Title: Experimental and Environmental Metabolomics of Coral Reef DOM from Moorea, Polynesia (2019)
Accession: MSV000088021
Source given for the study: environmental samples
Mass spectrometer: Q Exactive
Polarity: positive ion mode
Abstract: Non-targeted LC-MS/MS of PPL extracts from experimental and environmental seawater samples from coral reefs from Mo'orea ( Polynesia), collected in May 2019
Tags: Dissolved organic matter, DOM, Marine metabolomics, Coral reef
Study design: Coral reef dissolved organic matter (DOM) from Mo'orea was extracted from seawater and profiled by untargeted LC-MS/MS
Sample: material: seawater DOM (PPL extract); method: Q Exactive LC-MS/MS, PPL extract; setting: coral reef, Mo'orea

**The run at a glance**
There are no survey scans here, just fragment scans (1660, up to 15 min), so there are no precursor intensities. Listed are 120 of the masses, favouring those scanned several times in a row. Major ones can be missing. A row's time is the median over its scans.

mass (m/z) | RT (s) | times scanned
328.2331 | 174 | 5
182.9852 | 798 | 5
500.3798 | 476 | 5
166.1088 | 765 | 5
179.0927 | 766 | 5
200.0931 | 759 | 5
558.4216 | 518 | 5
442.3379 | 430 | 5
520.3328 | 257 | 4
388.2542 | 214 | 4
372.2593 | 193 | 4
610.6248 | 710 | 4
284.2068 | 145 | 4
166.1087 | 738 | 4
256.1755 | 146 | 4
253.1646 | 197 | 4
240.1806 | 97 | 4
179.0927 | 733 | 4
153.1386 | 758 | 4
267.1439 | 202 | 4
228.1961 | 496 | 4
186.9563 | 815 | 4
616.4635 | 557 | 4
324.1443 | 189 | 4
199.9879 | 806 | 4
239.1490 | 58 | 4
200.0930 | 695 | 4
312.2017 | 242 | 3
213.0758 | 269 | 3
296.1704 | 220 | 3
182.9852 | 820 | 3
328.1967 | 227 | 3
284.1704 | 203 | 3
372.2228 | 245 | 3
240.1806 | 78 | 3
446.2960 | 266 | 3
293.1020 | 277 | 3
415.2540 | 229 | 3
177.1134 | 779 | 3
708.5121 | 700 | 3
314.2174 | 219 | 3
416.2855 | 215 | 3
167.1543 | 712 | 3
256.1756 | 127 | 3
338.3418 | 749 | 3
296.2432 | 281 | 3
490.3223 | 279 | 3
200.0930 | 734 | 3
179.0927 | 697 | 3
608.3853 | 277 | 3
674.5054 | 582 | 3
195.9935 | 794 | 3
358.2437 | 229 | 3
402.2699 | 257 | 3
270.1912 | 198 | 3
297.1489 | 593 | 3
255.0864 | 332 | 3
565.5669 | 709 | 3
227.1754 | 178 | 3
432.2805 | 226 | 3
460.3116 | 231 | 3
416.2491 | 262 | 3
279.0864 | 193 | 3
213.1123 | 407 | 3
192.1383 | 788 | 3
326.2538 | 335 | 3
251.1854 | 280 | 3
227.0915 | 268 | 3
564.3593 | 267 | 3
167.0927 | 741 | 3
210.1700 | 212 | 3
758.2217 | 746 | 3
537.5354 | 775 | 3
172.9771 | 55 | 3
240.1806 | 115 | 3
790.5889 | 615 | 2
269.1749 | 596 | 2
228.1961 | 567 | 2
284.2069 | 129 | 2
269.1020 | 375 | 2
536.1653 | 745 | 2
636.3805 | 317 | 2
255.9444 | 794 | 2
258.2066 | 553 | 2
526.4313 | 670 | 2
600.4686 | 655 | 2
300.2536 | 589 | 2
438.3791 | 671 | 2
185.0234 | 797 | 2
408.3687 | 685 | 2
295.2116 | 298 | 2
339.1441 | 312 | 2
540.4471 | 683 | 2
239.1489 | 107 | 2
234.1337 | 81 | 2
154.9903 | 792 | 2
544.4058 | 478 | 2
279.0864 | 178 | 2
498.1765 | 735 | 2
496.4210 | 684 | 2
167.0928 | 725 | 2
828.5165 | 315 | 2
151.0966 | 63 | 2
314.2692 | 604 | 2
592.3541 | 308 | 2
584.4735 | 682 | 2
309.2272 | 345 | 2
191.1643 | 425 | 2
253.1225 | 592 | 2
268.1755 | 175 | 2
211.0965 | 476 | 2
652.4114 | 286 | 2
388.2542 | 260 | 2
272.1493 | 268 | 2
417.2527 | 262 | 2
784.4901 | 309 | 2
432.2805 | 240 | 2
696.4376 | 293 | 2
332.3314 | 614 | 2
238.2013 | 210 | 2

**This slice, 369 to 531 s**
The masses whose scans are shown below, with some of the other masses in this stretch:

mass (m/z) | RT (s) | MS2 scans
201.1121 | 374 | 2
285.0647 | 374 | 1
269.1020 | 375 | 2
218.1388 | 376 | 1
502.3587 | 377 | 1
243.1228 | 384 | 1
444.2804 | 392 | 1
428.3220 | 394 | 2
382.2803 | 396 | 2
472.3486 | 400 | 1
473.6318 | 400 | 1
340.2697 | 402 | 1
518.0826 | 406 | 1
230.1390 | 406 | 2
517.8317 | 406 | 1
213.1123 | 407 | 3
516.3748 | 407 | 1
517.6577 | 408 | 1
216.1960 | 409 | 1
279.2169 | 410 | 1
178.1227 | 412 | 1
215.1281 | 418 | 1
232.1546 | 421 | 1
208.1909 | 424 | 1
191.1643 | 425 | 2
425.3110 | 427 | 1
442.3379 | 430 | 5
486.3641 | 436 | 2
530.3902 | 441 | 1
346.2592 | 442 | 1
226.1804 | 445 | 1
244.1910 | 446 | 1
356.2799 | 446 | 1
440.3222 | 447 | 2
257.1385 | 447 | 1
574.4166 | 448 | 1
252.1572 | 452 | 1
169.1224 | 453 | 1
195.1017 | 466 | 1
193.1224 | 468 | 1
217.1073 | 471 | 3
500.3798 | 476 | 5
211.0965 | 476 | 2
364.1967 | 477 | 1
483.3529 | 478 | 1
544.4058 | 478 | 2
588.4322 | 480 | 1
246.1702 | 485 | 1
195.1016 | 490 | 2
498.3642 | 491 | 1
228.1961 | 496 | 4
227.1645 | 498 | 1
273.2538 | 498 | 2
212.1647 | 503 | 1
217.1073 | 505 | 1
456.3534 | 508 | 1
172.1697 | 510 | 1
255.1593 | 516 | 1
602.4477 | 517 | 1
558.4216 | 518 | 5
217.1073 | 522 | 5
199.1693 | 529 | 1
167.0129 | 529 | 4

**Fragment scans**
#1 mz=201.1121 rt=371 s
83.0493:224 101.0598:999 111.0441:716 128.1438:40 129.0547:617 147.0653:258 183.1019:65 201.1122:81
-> Composition C10H17O4+; not identified further. Possibly formed in the source. (p = 1.00).
Peak assignments: 201.1122 precursor | 183.1019 C10H15O3+ (H2O lost) | 147.0653 C6H11O4+ (C4H6 lost) | 129.0547 C6H9O3+ (C4H8O lost) | 111.0441 C6H7O2+ (C4H10O2 lost) | 101.0598 C5H9O2+ | 83.0493 C5H7O+

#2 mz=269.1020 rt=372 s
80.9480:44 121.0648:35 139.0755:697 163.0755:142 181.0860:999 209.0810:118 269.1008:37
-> Ion C13H17O6+, likely [M+H]+ of C13H16O6; structure open. (p = 0.78).
Peak assignments: 269.1008 precursor | 209.0810 C11H13O4+ (C2H4O2 lost) | 181.0860 C10H13O3+ (C3H4O3 lost) | 163.0755 C10H11O2+ | 139.0755 C8H11O2+

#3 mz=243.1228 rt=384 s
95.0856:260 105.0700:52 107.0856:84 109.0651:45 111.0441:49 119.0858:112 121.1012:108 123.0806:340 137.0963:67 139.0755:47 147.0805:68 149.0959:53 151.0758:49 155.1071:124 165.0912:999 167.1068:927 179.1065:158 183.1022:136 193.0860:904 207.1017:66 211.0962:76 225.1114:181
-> Ion C12H19O5+, likely [M+H]+ of C12H18O5; structure open. (p = 0.90).
Peak assignments: 225.1114 C12H17O4+ (H2O lost) | 211.0962 C11H15O4+ (CH4O lost) | 207.1017 C12H15O3+ (2 H2O lost) | 193.0860 C11H13O3+ | 183.1022 C10H15O3+ (C2H4O2 lost) | 179.1065 C11H15O2+ (CH2O2 + H2O lost) | 167.1068 C10H15O2+ (C2H4O3 lost) | 165.0912 C10H13O2+ (C2H6O3 lost) | 155.1071 C9H15O2+ (C3H4O3 lost) | 151.0758 C9H11O2+ (C3H8O3 lost) | 149.0959 C10H13O+ (C2H6O4 lost) | 147.0805 C10H11O+ | 139.0755 C8H11O2+ | 137.0963 C9H13O+ | 123.0806 C8H11O+ | 121.1012 C9H13+ | 119.0858 C9H11+ | 111.0441 C6H7O2+ | 109.0651 C7H9O+ | 107.0856 C8H11+ | 105.0700 C8H9+ | 95.0856 C7H11+

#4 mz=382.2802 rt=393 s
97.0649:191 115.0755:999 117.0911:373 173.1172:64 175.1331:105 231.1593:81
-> Ion C18H40NO7+, likely [M+NH4]+ of C18H36O7; structure open. (p = 0.99).
Chance of each structure for C18H36O7 [M+NH4]+: CC(O)COC(C)COC(C)COC(C)COC(C)COCC1CO1 (in silico) 0.07 | CC(O)COC(C)COCC(C)OCC(C)OCC1COC(C)(C)O1 0.04 | CC(=O)COCC(C)OCC(C)OCC(C)OCC(C)OCC(C)O (in silico) 0.03 | something else 0.86
Peak assignments: 175.1331 C9H19O3+ | 173.1172 C9H17O3+ | 117.0911 C6H13O2+ | 115.0755 C6H11O2+ | 97.0649 C6H9O+

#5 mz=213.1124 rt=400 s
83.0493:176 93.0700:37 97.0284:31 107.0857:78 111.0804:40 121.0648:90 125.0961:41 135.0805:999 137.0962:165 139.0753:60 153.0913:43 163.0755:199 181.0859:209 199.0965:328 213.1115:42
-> Composition C11H17O4+; not identified further. (p = 1.00).
Peak assignments: 213.1115 precursor | 199.0965 C10H15O4+ (CH2 lost) | 181.0859 C10H13O3+ (CH4O lost) | 163.0755 C10H11O2+ | 153.0913 C9H13O2+ (C2H4O2 lost) | 139.0753 C8H11O2+ (C3H6O2 lost) | 137.0962 C9H13O+ (C2H4O3 lost) | 135.0805 C9H11O+ (C2H6O3 lost) | 125.0961 C8H13O+ (C3H4O3 lost) | 121.0648 C8H9O+ (C3H8O3 lost) | 111.0804 C7H11O+ | 107.0857 C8H11+ | 83.0493 C5H7O+

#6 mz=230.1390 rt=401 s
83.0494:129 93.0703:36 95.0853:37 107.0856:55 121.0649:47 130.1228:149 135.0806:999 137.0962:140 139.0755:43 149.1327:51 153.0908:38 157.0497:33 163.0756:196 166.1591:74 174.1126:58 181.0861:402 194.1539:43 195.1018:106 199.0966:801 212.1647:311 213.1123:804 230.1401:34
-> Composition C11H20NO4+; not identified further. (p = 1.00).
Peak assignments: 230.1401 precursor | 213.1123 C11H17O4+ (NH3 lost) | 199.0966 C10H15O4+ (CH5N lost) | 195.1018 C11H15O3+ (H2O + NH3 lost) | 181.0861 C10H13O3+ | 174.1126 C8H16NO3+ (C3H4O lost) | 163.0756 C10H11O2+ | 139.0755 C8H11O2+ (C3H9NO2 lost) | 137.0962 C9H13O+ (C2H7NO3 lost) | 135.0806 C9H11O+ | 121.0649 C8H9O+ | 107.0856 C8H11+ | 83.0494 C5H7O+

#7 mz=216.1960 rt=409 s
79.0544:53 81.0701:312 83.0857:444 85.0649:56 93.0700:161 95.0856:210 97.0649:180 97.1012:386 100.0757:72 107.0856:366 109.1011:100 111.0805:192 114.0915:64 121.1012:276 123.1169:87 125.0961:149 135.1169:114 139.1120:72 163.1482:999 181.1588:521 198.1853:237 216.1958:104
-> Composition C12H26NO2+; not identified further. (p = 1.00).
Peak assignments: 216.1958 precursor | 198.1853 C12H24NO+ (H2O lost) | 181.1588 C12H21O+ (H2O + NH3 lost) | 163.1482 C12H19+ (2 H2O + NH3 lost) | 139.1120 C9H15O+ | 135.1169 C10H15+ | 123.1169 C9H15+ | 121.1012 C9H13+ | 114.0915 C6H12NO+ | 111.0805 C7H11O+ | 109.1011 C8H13+ | 107.0856 C8H11+ | 100.0757 C5H10NO+ | 97.1012 C7H13+ | 97.0649 C6H9O+ | 95.0856 C7H11+ | 93.0700 C7H9+ | 85.0649 C5H9O+ | 83.0857 C6H11+ | 81.0701 C6H9+ | 79.0544 C6H7+

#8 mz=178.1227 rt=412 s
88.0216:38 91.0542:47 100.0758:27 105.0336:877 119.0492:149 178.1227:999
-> Composition C11H16NO+; not identified further. (p = 1.00).
Peak assignments: 178.1227 precursor | 119.0492 C8H7O+ (C3H9N lost) | 105.0336 C7H5O+ (C4H11N lost) | 91.0542 C7H7+ (C4H9NO lost)

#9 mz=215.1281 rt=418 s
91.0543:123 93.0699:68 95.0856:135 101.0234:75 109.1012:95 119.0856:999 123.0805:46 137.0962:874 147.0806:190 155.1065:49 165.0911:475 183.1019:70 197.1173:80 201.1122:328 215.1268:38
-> Composition C11H19O4+; not identified further. (p = 1.00).
Peak assignments: 215.1268 precursor | 201.1122 C10H17O4+ (CH2 lost) | 197.1173 C11H17O3+ (H2O lost) | 183.1019 C10H15O3+ (CH4O lost) | 165.0911 C10H13O2+ | 155.1065 C9H15O2+ (C2H4O2 lost) | 147.0806 C10H11O+ | 137.0962 C9H13O+ (C2H6O3 lost) | 123.0805 C8H11O+ (C3H8O3 lost) | 119.0856 C9H11+ | 109.1012 C8H13+ | 101.0234 C4H5O3+ | 95.0856 C7H11+ | 93.0699 C7H9+ | 91.0543 C7H7+

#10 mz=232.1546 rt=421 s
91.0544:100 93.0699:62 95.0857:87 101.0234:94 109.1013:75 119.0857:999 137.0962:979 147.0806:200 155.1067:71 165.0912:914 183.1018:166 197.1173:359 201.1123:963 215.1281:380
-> Composition C11H22NO4+; not identified further. (p = 1.00).
Peak assignments: 215.1281 C11H19O4+ (NH3 lost) | 201.1123 C10H17O4+ (CH5N lost) | 197.1173 C11H17O3+ (H2O + NH3 lost) | 183.1018 C10H15O3+ | 165.0912 C10H13O2+ | 155.1067 C9H15O2+ (C2H7NO2 lost) | 147.0806 C10H11O+ | 137.0962 C9H13O+ | 119.0857 C9H11+ | 109.1013 C8H13+ | 101.0234 C4H5O3+ | 95.0857 C7H11+ | 93.0699 C7H9+ | 91.0544 C7H7+

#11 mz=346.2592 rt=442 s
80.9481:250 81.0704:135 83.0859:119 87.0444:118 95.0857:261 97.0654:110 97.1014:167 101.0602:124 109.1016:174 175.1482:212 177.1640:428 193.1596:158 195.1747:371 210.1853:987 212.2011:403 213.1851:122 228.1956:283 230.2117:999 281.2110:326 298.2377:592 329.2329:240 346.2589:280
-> Composition C18H36NO5+; not identified further. (p = 0.93).
Peak assignments: 346.2589 precursor | 329.2329 C18H33O5+ (NH3 lost) | 298.2377 C17H32NO3+ (CH4O2 lost) | 281.2110 C17H29O3+ | 230.2117 C13H28NO2+ | 228.1956 C13H26NO2+ | 213.1851 C13H25O2+ | 212.2011 C13H26NO+ | 210.1853 C13H24NO+ | 195.1747 C13H23O+ | 177.1640 C13H21+ | 175.1482 C13H19+ | 109.1016 C8H13+ | 101.0602 C5H9O2+ | 97.1014 C7H13+ | 97.0654 C6H9O+ | 95.0857 C7H11+ | 87.0444 C4H7O2+ | 83.0859 C6H11+ | 81.0704 C6H9+

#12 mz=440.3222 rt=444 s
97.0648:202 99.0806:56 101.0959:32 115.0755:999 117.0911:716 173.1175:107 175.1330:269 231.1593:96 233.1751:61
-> Ion C21H46NO8+, likely [M+NH4]+ of C21H42O8; structure open. (p = 0.99).
Chance of each structure for C21H42O8 [M+NH4]+: CC(O)COC(C)COC(C)COC(C)COC(C)COC(C)COCC1CO1 (in silico) 0.13 | something else 0.87
Peak assignments: 233.1751 C12H25O4+ | 231.1593 C12H23O4+ | 175.1330 C9H19O3+ | 173.1175 C9H17O3+ | 117.0911 C6H13O2+ | 115.0755 C6H11O2+ | 99.0806 C6H11O+ | 97.0648 C6H9O+

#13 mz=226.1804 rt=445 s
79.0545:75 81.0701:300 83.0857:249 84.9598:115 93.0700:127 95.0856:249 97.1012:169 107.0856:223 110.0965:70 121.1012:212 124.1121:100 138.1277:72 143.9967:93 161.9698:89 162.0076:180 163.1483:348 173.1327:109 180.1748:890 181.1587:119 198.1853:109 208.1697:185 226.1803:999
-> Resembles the [M+H-H2O]+ spectrum of Brassylic acid (O=C(O)CCCCCCCCCCCC(=O)O, m/z 227.1642); the precursor differs by +HN -O. Ion formula C13H24NO2+. The scaffold is a hypothesis.
Peak assignments: 226.1803 precursor | 208.1697 C13H22NO+ (H2O lost) | 181.1587 C12H21O+ (CH3NO lost) | 180.1748 C12H22N+ (CH2O2 lost) | 173.1327 C13H17+ (2 H2O + NH3 lost) | 163.1483 C12H19+ (CH5NO2 lost) | 138.1277 C9H16N+ (C4H8O2 lost) | 124.1121 C8H14N+ | 121.1012 C9H13+ | 110.0965 C7H12N+ | 107.0856 C8H11+ | 97.1012 C7H13+ | 95.0856 C7H11+ | 93.0700 C7H9+ | 83.0857 C6H11+ | 81.0701 C6H9+ | 79.0545 C6H7+

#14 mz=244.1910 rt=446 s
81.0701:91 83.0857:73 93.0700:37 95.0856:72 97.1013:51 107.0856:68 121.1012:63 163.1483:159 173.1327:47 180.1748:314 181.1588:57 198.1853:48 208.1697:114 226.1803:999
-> Ion C13H26NO3+, likely [M+H]+ of C13H25NO3; structure open. (p = 0.99).
Chance of each structure for C13H25NO3 [M+H]+: 13-amino-13-oxotridecanoic acid, NC(=O)CCCCCCCCCCCC(=O)O (in silico) 0.21 | something else 0.79
Peak assignments: 226.1803 C13H24NO2+ (H2O lost) | 208.1697 C13H22NO+ (2 H2O lost) | 198.1853 C12H24NO+ (CH2O2 lost) | 181.1588 C12H21O+ (CH5NO2 lost) | 180.1748 C12H22N+ (CH2O2 + H2O lost) | 173.1327 C13H17+ | 163.1483 C12H19+ | 121.1012 C9H13+ | 107.0856 C8H11+ | 97.1013 C7H13+ | 95.0856 C7H11+ | 83.0857 C6H11+ | 81.0701 C6H9+

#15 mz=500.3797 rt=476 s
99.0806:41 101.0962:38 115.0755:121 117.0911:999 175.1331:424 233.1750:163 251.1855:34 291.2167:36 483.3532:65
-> [M+NH4]+ of C24H50O9, probably PPG (8), CC(O)COC(C)COC(C)COC(C)COC(C)COC(C)COC(C)COC(C)CO. (p = 0.77).
Chance of each structure for C24H50O9 [M+NH4]+: PPG (8), CC(O)COC(C)COC(C)COC(C)COC(C)COC(C)COC(C)COC(C)CO 0.77 | OCCCOCCCOCCCOCCCOCCCOCCCOCCCOCCCO 0.05 | CC(O)COC(C)COC(C)COC(C)COCC(C)OCC(C)OCC(C)OCC(C)O 0.04 | something else 0.14
Peak assignments: 483.3532 C24H51O9+ (NH3 lost) | 233.1750 C12H25O4+ | 175.1331 C9H19O3+ | 117.0911 C6H13O2+ | 115.0755 C6H11O2+ | 99.0806 C6H11O+

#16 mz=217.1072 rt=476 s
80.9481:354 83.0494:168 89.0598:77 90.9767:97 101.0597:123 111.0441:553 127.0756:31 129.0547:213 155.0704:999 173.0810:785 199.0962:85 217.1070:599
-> Ion C10H17O5+, likely [M+H]+ of C10H16O5; structure open. (p = 0.78).
Chance of each structure: Lactone G (AA-DEG), O=C1CCCCC(=O)OCCOCCO1 as [M+H]+ 0.29 | bis(2-hydroxyethyl) hexanedioate, O=C(CCCCC(=O)OCCO)OCCO as [M+H-H2O]+ 0.05 | something else 0.66
Peak assignments: 217.1070 precursor | 199.0962 C10H15O4+ (H2O lost) | 173.0810 C8H13O4+ (C2H4O lost) | 155.0704 C8H11O3+ (C2H6O2 lost) | 129.0547 C6H9O3+ (C4H8O2 lost) | 111.0441 C6H7O2+ | 101.0597 C5H9O2+ | 89.0598 C4H9O2+ | 83.0494 C5H7O+

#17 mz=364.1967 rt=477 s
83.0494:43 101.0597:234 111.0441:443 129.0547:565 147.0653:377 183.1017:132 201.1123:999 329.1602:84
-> [M+NH4]+ of C16H26O8; a weak lead is 6-[4-(5-carboxypentanoyloxy)butoxy]-6-oxohexanoic acid, O=C(O)CCCCC(=O)OCCCCOC(=O)CCCCC(=O)O or something close to it. (p = 0.51).
Chance of each structure for C16H26O8 [M+NH4]+: 6-[4-(5-carboxypentanoyloxy)butoxy]-6-oxohexanoic acid, O=C(O)CCCCC(=O)OCCCCOC(=O)CCCCC(=O)O 0.41 | 6-[3-(5-carboxypentanoyloxy)butoxy]-6-oxohexanoic acid, CC(CCOC(=O)CCCCC(=O)O)OC(=O)CCCCC(=O)O 0.15 | something else 0.44
Peak assignments: 329.1602 C16H25O7+ (H2O + NH3 lost) | 201.1123 C10H17O4+ | 183.1017 C10H15O3+ | 147.0653 C6H11O4+ | 129.0547 C6H9O3+ | 111.0441 C6H7O2+ | 101.0597 C5H9O2+ | 83.0494 C5H7O+

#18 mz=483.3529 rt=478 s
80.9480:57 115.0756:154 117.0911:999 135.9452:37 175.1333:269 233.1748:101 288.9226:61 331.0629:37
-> Elutes with scan 15, and the two masses fit one molecule, C24H50O9, as [M+NH4]+ there and [M+H]+ here. [M+H]+ of C24H50O9; best candidate, uncertain: PPG (8), CC(O)COC(C)COC(C)COC(C)COC(C)COC(C)COC(C)COC(C)CO. (p = 0.61).
Chance of each structure for C24H50O9 [M+H]+: PPG (8), CC(O)COC(C)COC(C)COC(C)COC(C)COC(C)COC(C)COC(C)CO 0.61 | CC(O)COC(C)COC(C)COC(C)COCC(C)OCC(C)OCC(C)OCC(C)O 0.06 | OCCCOCCCOCCCOCCCOCCCOCCCOCCCOCCCO 0.06 | something else 0.27
Peak assignments: 233.1748 C12H25O4+ | 175.1333 C9H19O3+ | 117.0911 C6H13O2+ | 115.0756 C6H11O2+

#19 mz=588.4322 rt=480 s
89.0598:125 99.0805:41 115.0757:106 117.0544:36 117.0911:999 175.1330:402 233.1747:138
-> Ion C28H62NO11+, likely [M+NH4]+ of C28H58O11; structure open. A better scan would help confirm this. (p = 0.88).
Peak assignments: 233.1747 C12H25O4+ | 175.1330 C9H19O3+ | 117.0911 C6H13O2+ | 115.0757 C6H11O2+ | 99.0805 C6H11O+ | 89.0598 C4H9O2+

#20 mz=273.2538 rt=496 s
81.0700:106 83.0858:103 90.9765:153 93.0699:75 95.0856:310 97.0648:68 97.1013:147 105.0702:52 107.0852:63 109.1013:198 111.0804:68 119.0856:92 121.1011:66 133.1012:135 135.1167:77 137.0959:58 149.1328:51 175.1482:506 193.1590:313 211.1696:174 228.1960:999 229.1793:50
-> Neutral losses: C2H7N to 228.1960. Small ions: 109.1013 C8H13+, 97.1013 C7H13+, 95.0856 C7H11+, 83.0858 C6H11+, 81.0700 C6H9+.

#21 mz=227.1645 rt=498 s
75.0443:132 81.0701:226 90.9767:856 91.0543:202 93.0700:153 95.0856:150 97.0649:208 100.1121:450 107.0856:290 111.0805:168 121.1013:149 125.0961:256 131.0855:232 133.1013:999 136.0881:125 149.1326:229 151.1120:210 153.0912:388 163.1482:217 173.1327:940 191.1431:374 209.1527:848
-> Ion C13H23O3+, likely [M+H]+ of C13H22O3; structure open. (p = 0.86).
Chance of each structure for C13H22O3 [M+H]+: tridecane-2,7,12-trione, CC(=O)CCCCC(=O)CCCCC(C)=O 0.19 | something else 0.81
Peak assignments: 209.1527 C13H21O2+ (H2O lost) | 191.1431 C13H19O+ (2 H2O lost) | 173.1327 C13H17+ (3 H2O lost) | 163.1482 C12H19+ (CH2O2 + H2O lost) | 153.0912 C9H13O2+ (C4H10O lost) | 151.1120 C10H15O+ (C3H8O2 lost) | 149.1326 C11H17+ (C2H6O3 lost) | 133.1013 C10H13+ | 131.0855 C10H11+ | 125.0961 C8H13O+ | 121.1013 C9H13+ | 111.0805 C7H11O+ | 107.0856 C8H11+ | 97.0649 C6H9O+ | 95.0856 C7H11+ | 93.0700 C7H9+ | 91.0543 C7H7+ | 81.0701 C6H9+ | 75.0443 C3H7O2+

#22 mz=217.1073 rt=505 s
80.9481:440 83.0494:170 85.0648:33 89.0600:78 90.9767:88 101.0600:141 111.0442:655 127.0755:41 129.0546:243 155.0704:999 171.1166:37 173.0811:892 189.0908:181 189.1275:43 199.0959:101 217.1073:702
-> Ion C10H17O5+, likely [M+H]+ of C10H16O5; structure open. (p = 0.77).
Chance of each structure: Lactone G (AA-DEG), O=C1CCCCC(=O)OCCOCCO1 as [M+H]+ 0.29 | bis(2-hydroxyethyl) hexanedioate, O=C(CCCCC(=O)OCCO)OCCO as [M+H-H2O]+ 0.05 | something else 0.66
Peak assignments: 217.1073 precursor | 199.0959 C10H15O4+ (H2O lost) | 173.0811 C8H13O4+ (C2H4O lost) | 155.0704 C8H11O3+ (C2H6O2 lost) | 129.0546 C6H9O3+ (C4H8O2 lost) | 127.0755 C7H11O2+ (C3H6O3 lost) | 111.0442 C6H7O2+ | 101.0600 C5H9O2+ | 89.0600 C4H9O2+ | 83.0494 C5H7O+

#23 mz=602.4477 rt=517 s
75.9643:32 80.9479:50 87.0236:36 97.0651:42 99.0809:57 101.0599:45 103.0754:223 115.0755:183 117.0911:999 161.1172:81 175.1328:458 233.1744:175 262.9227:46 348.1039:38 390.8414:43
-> Ion C29H64NO11+, likely [M+NH4]+ of C29H60O11; structure open. (p = 0.89).
Chance of each structure for C29H60O11 [M+NH4]+: CC(O)COC(C)COC(C)COC(C)COC(C)COC(C)COC(C)COC(C)COC(C)COCCO (in silico) 0.13 | CC(CO)OCC(C)OCC(C)OCC(C)OCC(C)OCC(C)OCC(C)OCC(C)OCC(C)OCCO (in silico) 0.07 | CCOCC(O)COC(C)COC(C)COC(C)COC(C)COC(C)COC(C)COC(C)COC(C)CO 0.06 | something else 0.74
Peak assignments: 233.1744 C12H25O4+ | 175.1328 C9H19O3+ | 161.1172 C8H17O3+ | 117.0911 C6H13O2+ | 115.0755 C6H11O2+ | 103.0754 C5H11O2+ | 101.0599 C5H9O2+ | 99.0809 C6H11O+ | 97.0651 C6H9O+

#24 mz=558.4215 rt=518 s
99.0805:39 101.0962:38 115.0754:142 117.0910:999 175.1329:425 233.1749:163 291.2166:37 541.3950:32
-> [M+NH4]+ of C27H56O10; best candidate, uncertain: PPG (9), CC(O)COC(C)COC(C)COC(C)COC(C)COC(C)COC(C)COC(C)COC(C)CO. (p = 0.67). Class: Organooxygen compounds.
Chance of each structure for C27H56O10 [M+NH4]+: PPG (9), CC(O)COC(C)COC(C)COC(C)COC(C)COC(C)COC(C)COC(C)COC(C)CO 0.67 | something else 0.33
Peak assignments: 233.1749 C12H25O4+ | 175.1329 C9H19O3+ | 117.0910 C6H13O2+ | 115.0754 C6H11O2+

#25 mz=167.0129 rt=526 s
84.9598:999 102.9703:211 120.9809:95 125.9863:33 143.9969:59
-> Reads as inorganic or metal-containing ion. (p = 0.80)

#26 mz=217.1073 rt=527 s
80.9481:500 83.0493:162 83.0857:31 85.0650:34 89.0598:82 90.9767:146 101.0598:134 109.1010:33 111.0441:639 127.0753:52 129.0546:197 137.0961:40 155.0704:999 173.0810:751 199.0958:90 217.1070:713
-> Ion C10H17O5+, likely [M+H]+ of C10H16O5; structure open. (p = 0.77).
Chance of each structure: Lactone G (AA-DEG), O=C1CCCCC(=O)OCCOCCO1 as [M+H]+ 0.29 | bis(2-hydroxyethyl) hexanedioate, O=C(CCCCC(=O)OCCO)OCCO as [M+H-H2O]+ 0.05 | something else 0.66
Peak assignments: 217.1070 precursor | 199.0958 C10H15O4+ (H2O lost) | 173.0810 C8H13O4+ (C2H4O lost) | 155.0704 C8H11O3+ (C2H6O2 lost) | 137.0961 C9H13O+ (CH4O4 lost) | 129.0546 C6H9O3+ (C4H8O2 lost) | 127.0753 C7H11O2+ (C3H6O3 lost) | 111.0441 C6H7O2+ | 101.0598 C5H9O2+ | 89.0598 C4H9O2+ | 83.0493 C5H7O+

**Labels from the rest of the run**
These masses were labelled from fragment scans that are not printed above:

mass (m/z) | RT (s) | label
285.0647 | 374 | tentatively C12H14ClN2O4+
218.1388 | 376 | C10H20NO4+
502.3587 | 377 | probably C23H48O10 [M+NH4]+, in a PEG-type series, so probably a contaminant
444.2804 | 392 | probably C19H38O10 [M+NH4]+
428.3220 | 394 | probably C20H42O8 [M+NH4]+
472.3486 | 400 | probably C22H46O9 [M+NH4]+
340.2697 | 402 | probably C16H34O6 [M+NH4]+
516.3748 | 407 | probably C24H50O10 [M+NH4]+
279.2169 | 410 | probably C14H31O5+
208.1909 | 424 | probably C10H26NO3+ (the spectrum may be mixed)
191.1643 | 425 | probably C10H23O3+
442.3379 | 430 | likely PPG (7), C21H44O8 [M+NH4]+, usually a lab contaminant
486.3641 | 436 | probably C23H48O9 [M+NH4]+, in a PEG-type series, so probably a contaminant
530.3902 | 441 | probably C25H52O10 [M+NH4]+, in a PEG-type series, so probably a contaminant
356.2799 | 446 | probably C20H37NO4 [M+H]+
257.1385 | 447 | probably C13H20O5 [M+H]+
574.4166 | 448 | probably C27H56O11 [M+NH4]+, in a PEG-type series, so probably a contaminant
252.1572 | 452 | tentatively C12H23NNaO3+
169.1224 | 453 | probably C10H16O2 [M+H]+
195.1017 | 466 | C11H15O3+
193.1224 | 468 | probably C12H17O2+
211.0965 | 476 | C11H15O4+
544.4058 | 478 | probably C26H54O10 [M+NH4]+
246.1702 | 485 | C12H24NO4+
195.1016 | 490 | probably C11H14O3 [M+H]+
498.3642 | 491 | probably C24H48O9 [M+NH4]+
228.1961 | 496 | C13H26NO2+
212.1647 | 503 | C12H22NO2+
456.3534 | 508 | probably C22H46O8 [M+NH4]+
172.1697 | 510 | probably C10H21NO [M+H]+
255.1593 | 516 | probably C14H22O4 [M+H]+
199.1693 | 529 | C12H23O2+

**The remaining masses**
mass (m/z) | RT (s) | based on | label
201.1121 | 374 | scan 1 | C10H17O4+
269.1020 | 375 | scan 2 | probably C13H16O6 [M+H]+
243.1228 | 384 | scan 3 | probably C12H18O5 [M+H]+
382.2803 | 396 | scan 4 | probably C18H36O7 [M+NH4]+
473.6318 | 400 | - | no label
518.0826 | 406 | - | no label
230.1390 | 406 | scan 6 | C11H20NO4+
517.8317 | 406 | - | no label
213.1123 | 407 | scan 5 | C11H17O4+
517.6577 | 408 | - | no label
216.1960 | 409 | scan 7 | C12H26NO2+
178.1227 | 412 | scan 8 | C11H16NO+
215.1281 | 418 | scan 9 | C11H19O4+
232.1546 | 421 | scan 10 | C11H22NO4+
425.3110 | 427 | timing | probably [M+H]+ of the molecule that gives 442.3379 (likely PPG (7)), usually a lab contaminant
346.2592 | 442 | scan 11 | C18H36NO5+
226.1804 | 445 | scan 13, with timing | probably [M+H-H2O]+ of the molecule that gives 244.1910 (C13H25NO3)
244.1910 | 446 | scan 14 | probably C13H25NO3 [M+H]+
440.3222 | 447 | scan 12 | probably C21H42O8 [M+NH4]+
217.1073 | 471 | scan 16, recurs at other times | probably C10H16O5 [M+H]+ (perhaps background, or a peak's tail)
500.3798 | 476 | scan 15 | likely PPG (8), C24H50O9 [M+NH4]+, usually a lab contaminant
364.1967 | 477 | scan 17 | tentatively 6-[4-(5-carboxypentanoyloxy)butoxy]-6-oxohexanoic acid or an isomer, C16H26O8 [M+NH4]+, usually a lab contaminant
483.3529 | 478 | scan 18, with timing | probably [M+H]+ of the molecule that gives 500.3798 (likely PPG (8)), usually a lab contaminant
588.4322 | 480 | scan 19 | probably C28H58O11 [M+NH4]+
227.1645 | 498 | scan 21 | probably C13H22O3 [M+H]+
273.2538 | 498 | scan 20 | no label
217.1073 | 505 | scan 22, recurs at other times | probably C10H16O5 [M+H]+ (perhaps background, or a peak's tail)
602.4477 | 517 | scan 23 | probably C29H60O11 [M+NH4]+
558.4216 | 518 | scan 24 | tentatively PPG (9), C27H56O10 [M+NH4]+, usually a lab contaminant
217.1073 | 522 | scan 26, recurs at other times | probably C10H16O5 [M+H]+ (perhaps background, or a peak's tail)
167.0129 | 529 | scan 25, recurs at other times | probably an inorganic or metal-containing ion (perhaps background, or a peak's tail)

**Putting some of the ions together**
- At 430 s, 2 masses probably come from one molecule, likely PPG (7) (C21H44O8), usually a lab contaminant: 442.3379 [M+NH4]+ and 425.3110 [M+H]+.
- At 446 s, 2 masses probably come from one molecule, C13H25NO3: 244.1910 [M+H]+ and 226.1804 [M+H-H2O]+.
- At 476 s, 2 masses probably come from one molecule, likely PPG (8) (C24H50O9), usually a lab contaminant: 500.3798 [M+NH4]+ and 483.3529 [M+H]+.